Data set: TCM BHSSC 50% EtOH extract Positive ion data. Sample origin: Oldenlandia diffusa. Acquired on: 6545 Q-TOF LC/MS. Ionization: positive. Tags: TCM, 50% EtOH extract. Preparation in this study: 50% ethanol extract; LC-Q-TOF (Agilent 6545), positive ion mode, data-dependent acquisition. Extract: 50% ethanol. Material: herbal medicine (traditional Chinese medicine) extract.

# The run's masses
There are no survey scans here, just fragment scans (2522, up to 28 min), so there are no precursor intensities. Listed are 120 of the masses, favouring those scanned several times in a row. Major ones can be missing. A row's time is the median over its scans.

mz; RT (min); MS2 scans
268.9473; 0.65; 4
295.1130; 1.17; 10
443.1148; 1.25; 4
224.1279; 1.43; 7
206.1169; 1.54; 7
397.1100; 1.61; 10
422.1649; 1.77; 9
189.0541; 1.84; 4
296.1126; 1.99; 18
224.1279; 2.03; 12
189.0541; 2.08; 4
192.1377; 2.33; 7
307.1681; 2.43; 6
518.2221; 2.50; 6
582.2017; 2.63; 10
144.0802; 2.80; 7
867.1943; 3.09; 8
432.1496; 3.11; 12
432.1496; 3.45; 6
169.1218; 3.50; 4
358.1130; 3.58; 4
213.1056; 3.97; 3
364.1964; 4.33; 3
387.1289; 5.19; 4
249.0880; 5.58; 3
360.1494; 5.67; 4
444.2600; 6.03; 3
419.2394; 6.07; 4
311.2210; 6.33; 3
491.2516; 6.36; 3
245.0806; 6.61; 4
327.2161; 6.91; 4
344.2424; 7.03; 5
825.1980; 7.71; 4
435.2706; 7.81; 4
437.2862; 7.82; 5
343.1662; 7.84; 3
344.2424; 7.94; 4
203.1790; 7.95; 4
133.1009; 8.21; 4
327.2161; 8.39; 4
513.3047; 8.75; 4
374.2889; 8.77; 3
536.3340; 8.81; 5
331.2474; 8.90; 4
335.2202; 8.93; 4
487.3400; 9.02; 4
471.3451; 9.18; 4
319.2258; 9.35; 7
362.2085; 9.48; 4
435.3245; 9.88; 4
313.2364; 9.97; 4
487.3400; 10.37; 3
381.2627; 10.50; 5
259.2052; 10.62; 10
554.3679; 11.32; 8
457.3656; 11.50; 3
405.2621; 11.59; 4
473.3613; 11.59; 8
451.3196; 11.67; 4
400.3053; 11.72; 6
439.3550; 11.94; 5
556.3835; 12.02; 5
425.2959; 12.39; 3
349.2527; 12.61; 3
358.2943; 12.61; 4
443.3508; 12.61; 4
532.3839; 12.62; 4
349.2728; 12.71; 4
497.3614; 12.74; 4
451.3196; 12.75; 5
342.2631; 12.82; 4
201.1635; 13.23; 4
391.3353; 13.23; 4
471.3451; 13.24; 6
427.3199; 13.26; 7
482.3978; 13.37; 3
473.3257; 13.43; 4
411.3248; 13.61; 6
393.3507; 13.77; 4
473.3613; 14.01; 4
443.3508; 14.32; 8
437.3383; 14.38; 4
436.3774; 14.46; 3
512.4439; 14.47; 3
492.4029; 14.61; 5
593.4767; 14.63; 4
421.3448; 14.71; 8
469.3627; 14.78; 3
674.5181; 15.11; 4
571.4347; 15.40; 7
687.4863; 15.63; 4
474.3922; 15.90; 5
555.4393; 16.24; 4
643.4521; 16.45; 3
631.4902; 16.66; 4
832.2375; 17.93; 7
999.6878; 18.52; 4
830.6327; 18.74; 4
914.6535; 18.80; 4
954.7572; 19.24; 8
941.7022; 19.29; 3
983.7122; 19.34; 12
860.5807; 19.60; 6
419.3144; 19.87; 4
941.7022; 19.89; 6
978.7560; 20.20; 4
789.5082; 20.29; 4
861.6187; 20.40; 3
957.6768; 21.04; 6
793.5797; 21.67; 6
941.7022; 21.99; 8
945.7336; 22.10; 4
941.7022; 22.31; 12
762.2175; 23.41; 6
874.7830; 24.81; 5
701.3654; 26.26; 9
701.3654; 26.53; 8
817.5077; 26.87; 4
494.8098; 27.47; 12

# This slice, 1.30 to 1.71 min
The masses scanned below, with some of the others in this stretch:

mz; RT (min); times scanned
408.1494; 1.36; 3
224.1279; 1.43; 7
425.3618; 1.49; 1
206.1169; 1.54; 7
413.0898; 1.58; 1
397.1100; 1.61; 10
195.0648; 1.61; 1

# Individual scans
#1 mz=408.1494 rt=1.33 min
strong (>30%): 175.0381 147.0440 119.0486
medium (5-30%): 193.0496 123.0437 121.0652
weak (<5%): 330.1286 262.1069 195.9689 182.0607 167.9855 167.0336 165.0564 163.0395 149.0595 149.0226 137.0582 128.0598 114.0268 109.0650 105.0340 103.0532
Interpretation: Ion C16H26NO11+, likely [M+NH4]+ of C16H22O11; structure open.
Fragment ions:
  193.0496 = C10H9O4+
  175.0381 = C10H7O3+
  167.0336 = C8H7O4+
  163.0395 = C9H7O3+
  149.0595 = C9H9O2+
  147.0440 = C9H7O2+
  137.0582 = C8H9O2+
  123.0437 = C7H7O2+
  121.0652 = C8H9O+
  119.0486 = C8H7O+
Chance of each structure for C16H22O11 [M+NH4]+:
  Monotropein, O=C(O)C1=COC(OC2OC(CO)C(O)C(O)C2O)C2C1C=CC2(O)CO 0.10
  Theveside, O=C(O)C1=COC(OC2OC(CO)C(O)C(O)C2O)C2C(CO)=CCC12O 0.06
  Deacetylasperulosidic acid, O=C(O)C1=COC(OC2OC(CO)C(O)C(O)C2O)C2C(CO)=CC(O)C12 0.04
  other 0.80

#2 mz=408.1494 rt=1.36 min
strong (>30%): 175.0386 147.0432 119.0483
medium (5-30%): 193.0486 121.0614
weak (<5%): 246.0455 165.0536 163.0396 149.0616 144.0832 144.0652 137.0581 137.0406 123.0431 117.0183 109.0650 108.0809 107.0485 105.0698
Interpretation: Ion C16H26NO11+, likely [M+NH4]+ of C16H22O11; structure open.
Fragment ions:
  193.0486 = C10H9O4+
  175.0386 = C10H7O3+
  163.0396 = C9H7O3+
  147.0432 = C9H7O2+
  119.0483 = C8H7O+
Chance of each structure for C16H22O11 [M+NH4]+:
  Monotropein, O=C(O)C1=COC(OC2OC(CO)C(O)C(O)C2O)C2C1C=CC2(O)CO 0.10
  Theveside, O=C(O)C1=COC(OC2OC(CO)C(O)C(O)C2O)C2C(CO)=CCC12O 0.06
  Deacetylasperulosidic acid, O=C(O)C1=COC(OC2OC(CO)C(O)C(O)C2O)C2C(CO)=CC(O)C12 0.04
  other 0.80

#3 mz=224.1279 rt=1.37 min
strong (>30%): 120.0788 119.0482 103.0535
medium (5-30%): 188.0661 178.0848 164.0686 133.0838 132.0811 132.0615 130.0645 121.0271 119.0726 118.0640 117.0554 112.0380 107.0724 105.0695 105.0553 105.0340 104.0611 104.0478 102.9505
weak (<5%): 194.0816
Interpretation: Ion formula C12H18NO3+; adduct and structure open.
Fragment ions:
  178.0848 = C10H12NO2+ (C2H6O lost)
  164.0686 = C9H10NO2+ (C3H8O lost)
  132.0811 = C9H10N+ (C3H8O3 lost)
  130.0645 = C9H8N+
  121.0271 = C7H5O2+
  119.0482 = C8H7O+
  118.0640 = C8H8N+
  117.0554 = C5H9O3+
  112.0380 = C5H6NO2+
  105.0695 = C8H9+
  105.0553 = C4H9O3+
  105.0340 = C7H5O+
  104.0478 = C7H6N+
  103.0535 = C8H7+

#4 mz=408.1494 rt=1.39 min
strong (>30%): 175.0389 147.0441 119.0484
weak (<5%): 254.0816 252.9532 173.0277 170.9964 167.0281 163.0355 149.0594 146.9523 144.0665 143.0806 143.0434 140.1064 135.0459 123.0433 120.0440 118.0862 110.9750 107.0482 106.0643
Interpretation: Ion C16H26NO11+, likely [M+NH4]+ of C16H22O11; structure open. Class: Prenol lipids.
Fragment ions:
  175.0389 = C10H7O3+
  147.0441 = C9H7O2+
  123.0433 = C7H7O2+
  119.0484 = C8H7O+
Chance of each structure for C16H22O11 [M+NH4]+:
  Monotropein, O=C(O)C1=COC(OC2OC(CO)C(O)C(O)C2O)C2C1C=CC2(O)CO 0.10
  Theveside, O=C(O)C1=COC(OC2OC(CO)C(O)C(O)C2O)C2C(CO)=CCC12O 0.06
  Deacetylasperulosidic acid, O=C(O)C1=COC(OC2OC(CO)C(O)C(O)C2O)C2C(CO)=CC(O)C12 0.04
  other 0.80

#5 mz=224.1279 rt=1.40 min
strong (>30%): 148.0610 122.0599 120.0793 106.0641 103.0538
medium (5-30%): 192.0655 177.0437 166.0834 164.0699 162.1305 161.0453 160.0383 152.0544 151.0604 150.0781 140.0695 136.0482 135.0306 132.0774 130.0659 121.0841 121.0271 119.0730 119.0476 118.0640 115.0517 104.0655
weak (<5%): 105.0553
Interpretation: Ion formula C12H18NO3+; adduct and structure open.
Fragment ions:
  164.0699 = C9H10NO2+ (C3H8O lost)
  140.0695 = C7H10NO2+ (C5H8O lost)
  130.0659 = C9H8N+
  122.0599 = C7H8NO+
  121.0271 = C7H5O2+
  120.0793 = C8H10N+
  119.0476 = C8H7O+
  118.0640 = C8H8N+
  106.0641 = C7H8N+
  105.0553 = C4H9O3+
  103.0538 = C8H7+

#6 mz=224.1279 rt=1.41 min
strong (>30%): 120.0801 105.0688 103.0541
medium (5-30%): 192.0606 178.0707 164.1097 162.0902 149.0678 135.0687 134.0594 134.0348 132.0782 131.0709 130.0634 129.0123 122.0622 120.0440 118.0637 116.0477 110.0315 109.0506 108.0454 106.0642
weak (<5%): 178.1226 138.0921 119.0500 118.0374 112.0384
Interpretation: Ion formula C12H18NO3+; adduct and structure open.
Fragment ions:
  162.0902 = C10H12NO+ (C2H6O2 lost)
  138.0921 = C8H12NO+ (C4H6O2 lost)
  134.0594 = C8H8NO+ (C4H10O2 lost)
  131.0709 = C6H11O3+ (C6H7N lost)
  130.0634 = C9H8N+
  120.0801 = C8H10N+
  120.0440 = C7H6NO+
  119.0500 = C8H7O+
  118.0637 = C8H8N+
  116.0477 = C8H6N+
  112.0384 = C5H6NO2+
  108.0454 = C6H6NO+
  106.0642 = C7H8N+
  105.0688 = C8H9+
  103.0541 = C8H7+

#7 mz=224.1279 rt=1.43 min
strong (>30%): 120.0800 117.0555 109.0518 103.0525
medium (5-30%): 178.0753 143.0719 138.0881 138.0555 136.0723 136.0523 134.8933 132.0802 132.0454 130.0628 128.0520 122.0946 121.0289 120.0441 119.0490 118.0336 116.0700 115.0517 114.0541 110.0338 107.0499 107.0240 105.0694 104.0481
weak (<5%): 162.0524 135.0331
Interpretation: Ion formula C12H18NO3+; adduct and structure open.
Fragment ions:
  138.0555 = C7H8NO2+ (C5H10O lost)
  132.0802 = C9H10N+ (C3H8O3 lost)
  122.0946 = C8H12N+
  121.0289 = C7H5O2+
  120.0800 = C8H10N+
  120.0441 = C7H6NO+
  119.0490 = C8H7O+
  117.0555 = C5H9O3+
  116.0700 = C5H10NO2+
  114.0541 = C5H8NO2+
  107.0499 = C7H7O+
  105.0694 = C8H9+
  104.0481 = C7H6N+
  103.0525 = C8H7+

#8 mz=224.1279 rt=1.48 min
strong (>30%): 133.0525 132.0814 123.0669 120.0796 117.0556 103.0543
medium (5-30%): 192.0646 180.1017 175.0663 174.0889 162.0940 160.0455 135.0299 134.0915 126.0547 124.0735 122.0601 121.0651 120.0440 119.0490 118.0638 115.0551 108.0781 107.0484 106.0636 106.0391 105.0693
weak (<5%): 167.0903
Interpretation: Ion formula C12H18NO3+; adduct and structure open.
Fragment ions:
  180.1017 = C10H14NO2+ (C2H4O lost)
  132.0814 = C9H10N+ (C3H8O3 lost)
  126.0547 = C6H8NO2+ (C6H10O lost)
  122.0601 = C7H8NO+
  121.0651 = C8H9O+
  120.0796 = C8H10N+
  120.0440 = C7H6NO+
  119.0490 = C8H7O+
  118.0638 = C8H8N+
  117.0556 = C5H9O3+
  115.0551 = C9H7+
  107.0484 = C7H7O+
  106.0636 = C7H8N+
  105.0693 = C8H9+
  103.0543 = C8H7+

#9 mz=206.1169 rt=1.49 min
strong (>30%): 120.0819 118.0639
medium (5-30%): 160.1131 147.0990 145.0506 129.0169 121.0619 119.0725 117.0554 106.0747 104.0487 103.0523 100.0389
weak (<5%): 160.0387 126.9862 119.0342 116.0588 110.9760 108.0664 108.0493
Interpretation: Ion formula C12H16NO2+; adduct and structure open. A better scan would help confirm this.

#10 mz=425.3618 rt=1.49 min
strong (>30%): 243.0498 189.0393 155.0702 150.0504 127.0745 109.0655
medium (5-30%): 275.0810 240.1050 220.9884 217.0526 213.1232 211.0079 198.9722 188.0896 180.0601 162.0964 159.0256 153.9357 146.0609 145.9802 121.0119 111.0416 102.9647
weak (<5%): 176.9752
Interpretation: Ion C26H49O4+, likely [M+H]+ of C26H48O4; structure open. Some main peaks are unassigned, so the spectrum may be mixed.

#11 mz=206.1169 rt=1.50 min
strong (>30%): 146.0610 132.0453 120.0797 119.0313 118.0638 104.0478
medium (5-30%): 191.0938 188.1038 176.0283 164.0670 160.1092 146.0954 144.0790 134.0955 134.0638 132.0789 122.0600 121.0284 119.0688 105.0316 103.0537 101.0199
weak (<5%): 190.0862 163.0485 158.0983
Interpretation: Ion C12H16NO2+, likely [M+H]+ of C12H15NO2; structure open.
Fragment ions:
  146.0954 = C10H12N+ (C2H4O2 lost)
  144.0790 = C10H10N+ (C2H6O2 lost)
  134.0955 = C9H12N+ (C3H4O2 lost)
  132.0789 = C9H10N+ (C3H6O2 lost)
  132.0453 = C8H6NO+ (C4H10O lost)
  122.0600 = C7H8NO+ (C5H8O lost)
  121.0284 = C7H5O2+ (C5H11N lost)
  120.0797 = C8H10N+ (C4H6O2 lost)
  118.0638 = C8H8N+ (C4H8O2 lost)
  104.0478 = C7H6N+
  103.0537 = C8H7+

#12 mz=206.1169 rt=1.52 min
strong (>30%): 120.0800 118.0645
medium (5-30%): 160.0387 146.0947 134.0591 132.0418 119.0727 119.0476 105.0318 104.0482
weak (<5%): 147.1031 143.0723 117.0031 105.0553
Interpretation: Ion formula C12H16NO2+; adduct and structure open.
Fragment ions:
  146.0947 = C10H12N+ (C2H4O2 lost)
  134.0591 = C8H8NO+ (C4H8O lost)
  120.0800 = C8H10N+ (C4H6O2 lost)
  119.0476 = C8H7O+ (C4H9NO lost)
  118.0645 = C8H8N+ (C4H8O2 lost)
  105.0318 = C7H5O+
  104.0482 = C7H6N+
Chance of each structure for C12H15NO2 [M+H]+:
  1-(4-morpholin-4-ylphenyl)ethanone, CC(=O)c1ccc(N2CCOCC2)cc1 0.32
  other 0.68

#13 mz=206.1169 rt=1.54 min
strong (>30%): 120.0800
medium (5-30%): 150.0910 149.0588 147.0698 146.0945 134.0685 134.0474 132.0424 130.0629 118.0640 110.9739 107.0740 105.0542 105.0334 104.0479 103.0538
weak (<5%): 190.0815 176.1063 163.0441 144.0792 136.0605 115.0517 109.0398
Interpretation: Ion C12H16NO2+, likely [M+H]+ of C12H15NO2; structure open.
Fragment ions:
  176.1063 = C11H14NO+ (CH2O lost)
  150.0910 = C9H12NO+ (C3H4O lost)
  149.0588 = C9H9O2+ (C3H7N lost)
  146.0945 = C10H12N+ (C2H4O2 lost)
  144.0792 = C10H10N+ (C2H6O2 lost)
  120.0800 = C8H10N+ (C4H6O2 lost)
  118.0640 = C8H8N+ (C4H8O2 lost)
  105.0334 = C7H5O+
  104.0479 = C7H6N+
  103.0538 = C8H7+
Chance of each structure for C12H15NO2 [M+H]+:
  1-(4-morpholin-4-ylphenyl)ethanone, CC(=O)c1ccc(N2CCOCC2)cc1 0.18
  other 0.82

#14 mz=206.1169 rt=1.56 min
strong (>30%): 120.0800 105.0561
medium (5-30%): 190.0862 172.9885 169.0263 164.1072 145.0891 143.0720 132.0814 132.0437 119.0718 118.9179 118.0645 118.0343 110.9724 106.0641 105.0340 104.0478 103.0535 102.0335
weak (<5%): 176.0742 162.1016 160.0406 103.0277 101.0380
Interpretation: Ion C12H16NO2+, likely [M+H]+ of C12H15NO2; structure open.
Fragment ions:
  190.0862 = C11H12NO2+ (CH4 lost)
  164.1072 = C10H14NO+ (C2H2O lost)
  132.0814 = C9H10N+ (C3H6O2 lost)
  132.0437 = C8H6NO+ (C4H10O lost)
  120.0800 = C8H10N+ (C4H6O2 lost)
  118.0645 = C8H8N+ (C4H8O2 lost)
  106.0641 = C7H8N+
  105.0340 = C7H5O+
  104.0478 = C7H6N+
  103.0535 = C8H7+
  102.0335 = C7H4N+
  101.0380 = C8H5+
Chance of each structure for C12H15NO2 [M+H]+:
  1-(4-morpholin-4-ylphenyl)ethanone, CC(=O)c1ccc(N2CCOCC2)cc1 0.16
  other 0.84

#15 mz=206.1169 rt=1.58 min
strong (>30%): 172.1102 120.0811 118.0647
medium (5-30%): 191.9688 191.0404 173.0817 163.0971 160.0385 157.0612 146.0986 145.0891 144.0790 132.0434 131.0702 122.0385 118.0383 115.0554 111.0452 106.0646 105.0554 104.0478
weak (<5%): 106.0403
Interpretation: Ion C12H16NO2+, likely [M+H]+ of C12H15NO2; structure open.
Fragment ions:
  144.0790 = C10H10N+ (C2H6O2 lost)
  132.0434 = C8H6NO+ (C4H10O lost)
  120.0811 = C8H10N+ (C4H6O2 lost)
  118.0647 = C8H8N+ (C4H8O2 lost)
  106.0646 = C7H8N+
  104.0478 = C7H6N+
Chance of each structure for C12H15NO2 [M+H]+:
  Diglycidyl aniline, c1ccc(N(CC2CO2)CC2CO2)cc1 0.46
  other 0.54

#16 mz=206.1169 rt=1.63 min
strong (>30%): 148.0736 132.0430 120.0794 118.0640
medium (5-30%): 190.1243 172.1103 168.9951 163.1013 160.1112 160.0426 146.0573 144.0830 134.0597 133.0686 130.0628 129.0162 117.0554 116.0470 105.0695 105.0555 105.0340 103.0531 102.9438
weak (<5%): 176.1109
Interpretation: Ion formula C12H16NO2+; adduct and structure open.
Fragment ions:
  160.1112 = C11H14N+ (CH2O2 lost)
  134.0597 = C8H8NO+ (C4H8O lost)
  132.0430 = C8H6NO+ (C4H10O lost)
  120.0794 = C8H10N+ (C4H6O2 lost)
  118.0640 = C8H8N+ (C4H8O2 lost)
  105.0695 = C8H9+
  105.0340 = C7H5O+
  103.0531 = C8H7+

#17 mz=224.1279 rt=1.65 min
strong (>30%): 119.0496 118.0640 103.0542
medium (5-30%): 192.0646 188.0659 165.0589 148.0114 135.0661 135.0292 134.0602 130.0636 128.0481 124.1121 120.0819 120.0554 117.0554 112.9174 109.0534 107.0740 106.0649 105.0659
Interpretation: Ion formula C12H18NO3+; adduct and structure open.
Fragment ions:
  134.0602 = C8H8NO+ (C4H10O2 lost)
  130.0636 = C9H8N+
  128.0481 = C9H6N+
  124.1121 = C8H14N+
  119.0496 = C8H7O+
  118.0640 = C8H8N+
  117.0554 = C5H9O3+
  106.0649 = C7H8N+
  103.0542 = C8H7+

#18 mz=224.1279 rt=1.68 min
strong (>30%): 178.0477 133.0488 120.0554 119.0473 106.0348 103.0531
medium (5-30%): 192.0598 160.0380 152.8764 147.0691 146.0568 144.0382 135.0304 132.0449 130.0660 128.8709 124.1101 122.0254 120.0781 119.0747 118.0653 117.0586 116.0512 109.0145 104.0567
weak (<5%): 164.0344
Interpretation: Ion formula probably C12H18NO3+.

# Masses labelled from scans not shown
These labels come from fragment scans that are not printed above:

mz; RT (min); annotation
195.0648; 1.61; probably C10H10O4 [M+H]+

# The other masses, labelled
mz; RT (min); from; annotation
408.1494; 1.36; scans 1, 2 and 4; probably C16H22O11 [M+NH4]+
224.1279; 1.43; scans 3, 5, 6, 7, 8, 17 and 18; C12H18NO3+
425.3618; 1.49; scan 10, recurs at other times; probably C26H48O4 [M+H]+ (the spectrum may be mixed) (perhaps background, or a peak's tail)
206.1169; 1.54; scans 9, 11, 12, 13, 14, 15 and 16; probably C12H15NO2 [M+H]+
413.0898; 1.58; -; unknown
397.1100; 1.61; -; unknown